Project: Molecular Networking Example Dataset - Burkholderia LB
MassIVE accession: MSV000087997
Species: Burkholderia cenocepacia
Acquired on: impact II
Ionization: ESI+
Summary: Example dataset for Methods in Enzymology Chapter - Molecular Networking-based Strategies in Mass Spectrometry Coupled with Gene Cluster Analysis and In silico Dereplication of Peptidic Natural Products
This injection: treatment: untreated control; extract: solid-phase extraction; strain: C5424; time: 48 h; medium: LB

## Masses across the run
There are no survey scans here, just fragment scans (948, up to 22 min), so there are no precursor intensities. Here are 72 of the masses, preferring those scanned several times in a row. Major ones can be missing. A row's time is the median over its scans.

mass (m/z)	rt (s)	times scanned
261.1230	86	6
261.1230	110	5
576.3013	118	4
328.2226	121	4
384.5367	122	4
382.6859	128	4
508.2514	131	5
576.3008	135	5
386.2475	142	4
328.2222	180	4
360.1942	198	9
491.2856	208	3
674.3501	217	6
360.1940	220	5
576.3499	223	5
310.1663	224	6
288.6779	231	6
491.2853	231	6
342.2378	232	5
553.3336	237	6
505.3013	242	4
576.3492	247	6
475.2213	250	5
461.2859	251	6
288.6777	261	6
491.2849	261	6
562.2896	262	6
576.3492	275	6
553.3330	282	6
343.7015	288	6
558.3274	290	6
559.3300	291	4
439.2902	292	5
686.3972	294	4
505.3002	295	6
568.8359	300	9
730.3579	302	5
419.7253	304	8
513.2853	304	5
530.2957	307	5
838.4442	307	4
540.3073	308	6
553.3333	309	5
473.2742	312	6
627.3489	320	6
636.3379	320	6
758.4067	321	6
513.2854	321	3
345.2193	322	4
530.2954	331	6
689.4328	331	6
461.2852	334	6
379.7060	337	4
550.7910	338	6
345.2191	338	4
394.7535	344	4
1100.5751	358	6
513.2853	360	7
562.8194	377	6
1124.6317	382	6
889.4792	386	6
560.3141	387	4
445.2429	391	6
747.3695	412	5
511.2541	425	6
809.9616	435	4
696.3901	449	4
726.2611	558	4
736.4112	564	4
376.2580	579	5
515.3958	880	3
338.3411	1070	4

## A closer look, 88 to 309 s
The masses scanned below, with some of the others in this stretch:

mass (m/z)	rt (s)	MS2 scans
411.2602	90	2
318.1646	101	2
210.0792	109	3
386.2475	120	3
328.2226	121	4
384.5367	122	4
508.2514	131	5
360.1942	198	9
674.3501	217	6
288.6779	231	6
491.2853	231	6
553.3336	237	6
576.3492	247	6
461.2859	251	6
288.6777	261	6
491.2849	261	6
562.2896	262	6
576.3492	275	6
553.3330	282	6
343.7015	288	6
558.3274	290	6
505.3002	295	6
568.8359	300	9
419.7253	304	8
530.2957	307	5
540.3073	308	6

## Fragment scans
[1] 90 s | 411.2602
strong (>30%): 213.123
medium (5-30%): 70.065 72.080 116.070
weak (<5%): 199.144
Likely CC(C)C(N)C(=O)NC(C(=O)N1CCCC1C(=O)N1CCCC1C(=O)O)C(C)C or a close isomer (C20H34N4O5, [M+H]+). (p = 0.76).
Annotated peaks: 70.065 C4H8N+ | 72.080 C4H10N+ | 116.070 C5H10NO2+ | 213.123 C10H17N2O3+ (C10H18N2O2 lost)

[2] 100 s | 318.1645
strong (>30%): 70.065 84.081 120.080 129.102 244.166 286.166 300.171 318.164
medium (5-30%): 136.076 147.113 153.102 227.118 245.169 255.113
Losses from the precursor: C2H2O3 to 244.166. Low-mass fragments fit 84.081 C5H10N+, 70.065 C4H8N+. Often a marker: 84.081 (lysine or pipecolate immonium), 70.065 (proline immonium); isomers are possible.

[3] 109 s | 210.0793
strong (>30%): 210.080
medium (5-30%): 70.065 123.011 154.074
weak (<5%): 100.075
Likely 3[N-Morpholino]propane sulfonic acid, O=S(=O)(O)CCCN1CCOCC1 (C7H15NO4S, [M+H]+). (p = 0.78).
Possible structures for C7H15NO4S [M+H]+ (probability): 78% 3[N-Morpholino]propane sulfonic acid, O=S(=O)(O)CCCN1CCOCC1 | 22% none of these
Annotated peaks: 70.065 C4H8N+ (C3H8O4S lost) | 100.075 C5H10NO+ methylene-morpholinium | 123.011 C3H7O3S+ (C4H9NO lost) | 210.080 precursor

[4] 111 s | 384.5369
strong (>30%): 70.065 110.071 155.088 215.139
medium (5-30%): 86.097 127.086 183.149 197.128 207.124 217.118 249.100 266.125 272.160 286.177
Low-mass fragments fit 86.097 C5H12N+, 70.065 C4H8N+. Often a marker: 86.097 (leucine or isoleucine immonium), 70.065 (proline immonium); isomers are possible.

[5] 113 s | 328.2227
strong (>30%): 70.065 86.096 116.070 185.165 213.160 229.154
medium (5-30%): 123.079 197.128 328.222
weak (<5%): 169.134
C16H30N3O4+; most likely C16H29N3O4 as [M+H]+. No structure assigned. (p = 0.97).
Possible structures for C16H29N3O4 [M+H]+ (probability): 10% Ile-Val-Pro, CCC(C)C(N)C(=O)NC(C(=O)N1CCCC1C(=O)O)C(C)C | 8% Val-Ile-Pro, CCC(C)C(NC(=O)C(N)C(C)C)C(=O)N1CCCC1C(=O)O | 6% Leu-Val-Pro, CC(C)CC(N)C(=O)NC(C(=O)N1CCCC1C(=O)O)C(C)C | 4% Val-Leu-Pro, CC(C)CC(NC(=O)C(N)C(C)C)C(=O)N1CCCC1C(=O)O | 72% none of these
Annotated peaks: 70.065 C4H8N+ | 86.096 C5H12N+ | 116.070 C5H10NO2+ | 123.079 C8H11O+ | 169.134 C9H17N2O+ (C7H13NO3 lost) | 185.165 C10H21N2O+ (C6H9NO3 lost) | 197.128 C10H17N2O2+ (C6H13NO2 lost) | 213.160 C11H21N2O2+ (C5H9NO2 lost) | 229.154 C11H21N2O3+ (C5H9NO lost) | 328.222 precursor

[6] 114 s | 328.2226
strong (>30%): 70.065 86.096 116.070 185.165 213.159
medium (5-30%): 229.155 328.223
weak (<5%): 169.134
C16H30N3O4+; most likely C16H29N3O4 as [M+H]+. No structure assigned. (p = 0.98). Likely class: Carboxylic acids and derivatives.
Possible structures for C16H29N3O4 [M+H]+ (probability): 10% Ile-Val-Pro, CCC(C)C(N)C(=O)NC(C(=O)N1CCCC1C(=O)O)C(C)C | 8% Val-Ile-Pro, CCC(C)C(NC(=O)C(N)C(C)C)C(=O)N1CCCC1C(=O)O | 6% Leu-Val-Pro, CC(C)CC(N)C(=O)NC(C(=O)N1CCCC1C(=O)O)C(C)C | 4% Val-Leu-Pro, CC(C)CC(NC(=O)C(N)C(C)C)C(=O)N1CCCC1C(=O)O | 72% none of these
Annotated peaks: 70.065 C4H8N+ | 86.096 C5H12N+ | 116.070 C5H10NO2+ | 169.134 C9H17N2O+ (C7H13NO3 lost) | 185.165 C10H21N2O+ (C6H9NO3 lost) | 213.159 C11H21N2O2+ (C5H9NO2 lost) | 229.155 C11H21N2O3+ (C5H9NO lost) | 328.223 precursor

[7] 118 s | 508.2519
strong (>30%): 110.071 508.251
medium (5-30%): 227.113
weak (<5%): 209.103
Composition C22H34N7O7+; not identified further. This scan alone may not settle the call. (p = 0.94).
Annotated peaks: 110.071 C5H8N3+ | 508.251 precursor

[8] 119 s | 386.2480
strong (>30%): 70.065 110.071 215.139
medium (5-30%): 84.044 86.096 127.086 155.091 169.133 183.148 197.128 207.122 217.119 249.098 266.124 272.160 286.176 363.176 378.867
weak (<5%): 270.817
Tentative composition C18H33N4O5+. What was isolated is the M+1 isotope of that ion. (p = 0.61)

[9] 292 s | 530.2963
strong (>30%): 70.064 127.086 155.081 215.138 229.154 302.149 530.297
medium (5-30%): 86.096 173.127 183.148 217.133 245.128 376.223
[M+H]+ of C27H39N5O6; a weak lead is CCC(C)C(NC(=O)C1CCCN1C(=O)C(Cc1ccccc1)NC(=O)C1CCCN1C(=O)CN)C(=O)O or something close to it. (p = 0.52).
Possible structures for C27H39N5O6 [M+H]+ (probability): 24% CCC(C)C(NC(=O)C1CCCN1C(=O)C(Cc1ccccc1)NC(=O)C1CCCN1C(=O)CN)C(=O)O | 10% CC(C)CC(NC(=O)C1CCCN1C(=O)C(Cc1ccccc1)NC(=O)C1CCCN1C(=O)CN)C(=O)O | 66% none of these
Annotated peaks: 70.064 C4H8N+ | 86.096 C5H12N+ | 127.086 C6H11N2O+ | 155.081 C7H11N2O2+ | 173.127 C8H17N2O2+ | 183.148 C10H19N2O+ | 215.138 C10H19N2O3+ | 217.133 C13H17N2O+ | 229.154 C11H21N2O3+ | 245.128 C14H17N2O2+ | 302.149 C16H20N3O3+ | 530.297 precursor

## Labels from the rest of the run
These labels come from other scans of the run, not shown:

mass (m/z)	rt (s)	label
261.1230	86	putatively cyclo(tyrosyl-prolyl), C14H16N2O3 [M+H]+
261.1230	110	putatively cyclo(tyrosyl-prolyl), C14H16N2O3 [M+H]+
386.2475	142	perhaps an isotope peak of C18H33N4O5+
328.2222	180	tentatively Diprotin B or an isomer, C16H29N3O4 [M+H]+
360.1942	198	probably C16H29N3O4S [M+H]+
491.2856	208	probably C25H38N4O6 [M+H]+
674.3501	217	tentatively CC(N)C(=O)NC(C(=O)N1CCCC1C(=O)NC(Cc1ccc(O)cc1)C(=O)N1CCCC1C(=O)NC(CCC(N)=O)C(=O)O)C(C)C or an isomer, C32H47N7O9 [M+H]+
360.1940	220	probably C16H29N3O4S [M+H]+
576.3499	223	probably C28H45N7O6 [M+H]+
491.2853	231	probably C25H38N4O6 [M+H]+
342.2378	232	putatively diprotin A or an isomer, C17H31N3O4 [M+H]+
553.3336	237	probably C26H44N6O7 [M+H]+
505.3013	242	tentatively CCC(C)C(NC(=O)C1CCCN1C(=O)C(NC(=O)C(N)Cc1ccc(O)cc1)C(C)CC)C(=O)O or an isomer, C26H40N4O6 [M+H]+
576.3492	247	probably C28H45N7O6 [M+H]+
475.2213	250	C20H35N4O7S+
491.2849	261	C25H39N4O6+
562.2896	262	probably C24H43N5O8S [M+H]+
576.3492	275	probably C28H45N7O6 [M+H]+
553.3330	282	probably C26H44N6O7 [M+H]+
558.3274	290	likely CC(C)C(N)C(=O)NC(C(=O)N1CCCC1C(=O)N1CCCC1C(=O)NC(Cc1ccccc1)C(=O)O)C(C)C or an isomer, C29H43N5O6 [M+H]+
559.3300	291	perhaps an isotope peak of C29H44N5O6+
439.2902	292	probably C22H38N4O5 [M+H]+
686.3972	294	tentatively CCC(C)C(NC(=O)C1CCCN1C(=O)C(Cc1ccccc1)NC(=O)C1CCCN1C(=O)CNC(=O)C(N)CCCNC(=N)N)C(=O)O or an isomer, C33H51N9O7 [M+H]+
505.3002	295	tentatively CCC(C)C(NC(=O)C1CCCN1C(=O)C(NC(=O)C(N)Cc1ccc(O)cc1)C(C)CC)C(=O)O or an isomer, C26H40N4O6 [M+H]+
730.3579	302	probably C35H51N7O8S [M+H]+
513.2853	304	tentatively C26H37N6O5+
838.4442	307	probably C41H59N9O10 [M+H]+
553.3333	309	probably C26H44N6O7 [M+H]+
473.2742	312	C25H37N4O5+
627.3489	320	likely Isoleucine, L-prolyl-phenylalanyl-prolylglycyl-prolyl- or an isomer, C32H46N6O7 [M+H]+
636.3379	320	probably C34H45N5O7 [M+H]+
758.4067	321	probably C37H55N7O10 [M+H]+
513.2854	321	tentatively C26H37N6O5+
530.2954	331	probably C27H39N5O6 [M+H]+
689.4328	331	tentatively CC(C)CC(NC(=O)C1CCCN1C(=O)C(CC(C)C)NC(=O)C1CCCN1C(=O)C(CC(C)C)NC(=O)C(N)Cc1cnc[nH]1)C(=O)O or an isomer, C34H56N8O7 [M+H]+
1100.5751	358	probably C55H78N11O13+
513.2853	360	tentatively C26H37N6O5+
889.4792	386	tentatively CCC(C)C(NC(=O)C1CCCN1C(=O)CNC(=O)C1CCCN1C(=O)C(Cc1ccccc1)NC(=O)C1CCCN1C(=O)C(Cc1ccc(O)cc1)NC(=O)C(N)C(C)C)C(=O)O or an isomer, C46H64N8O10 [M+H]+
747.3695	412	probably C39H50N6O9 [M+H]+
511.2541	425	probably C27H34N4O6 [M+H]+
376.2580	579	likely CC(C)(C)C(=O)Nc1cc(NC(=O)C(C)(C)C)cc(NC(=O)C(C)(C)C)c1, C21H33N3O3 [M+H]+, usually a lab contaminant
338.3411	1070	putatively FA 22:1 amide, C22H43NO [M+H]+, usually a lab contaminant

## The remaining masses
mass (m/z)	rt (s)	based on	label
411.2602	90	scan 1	likely CC(C)C(N)C(=O)NC(C(=O)N1CCCC1C(=O)N1CCCC1C(=O)O)C(C)C or an isomer, C20H34N4O5 [M+H]+
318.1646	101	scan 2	not assigned
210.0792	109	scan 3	likely 3[N-Morpholino]propane sulfonic acid, C7H15NO4S [M+H]+, usually a lab contaminant
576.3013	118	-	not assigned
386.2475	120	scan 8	perhaps an isotope peak of C18H33N4O5+
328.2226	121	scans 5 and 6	probably C16H29N3O4 [M+H]+
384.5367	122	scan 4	not assigned
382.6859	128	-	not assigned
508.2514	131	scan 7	probably C22H34N7O7+
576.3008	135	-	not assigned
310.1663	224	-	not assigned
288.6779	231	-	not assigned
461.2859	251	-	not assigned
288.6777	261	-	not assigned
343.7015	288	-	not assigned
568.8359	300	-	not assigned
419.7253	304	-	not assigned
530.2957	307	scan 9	tentatively CCC(C)C(NC(=O)C1CCCN1C(=O)C(Cc1ccccc1)NC(=O)C1CCCN1C(=O)CN)C(=O)O or an isomer, C27H39N5O6 [M+H]+
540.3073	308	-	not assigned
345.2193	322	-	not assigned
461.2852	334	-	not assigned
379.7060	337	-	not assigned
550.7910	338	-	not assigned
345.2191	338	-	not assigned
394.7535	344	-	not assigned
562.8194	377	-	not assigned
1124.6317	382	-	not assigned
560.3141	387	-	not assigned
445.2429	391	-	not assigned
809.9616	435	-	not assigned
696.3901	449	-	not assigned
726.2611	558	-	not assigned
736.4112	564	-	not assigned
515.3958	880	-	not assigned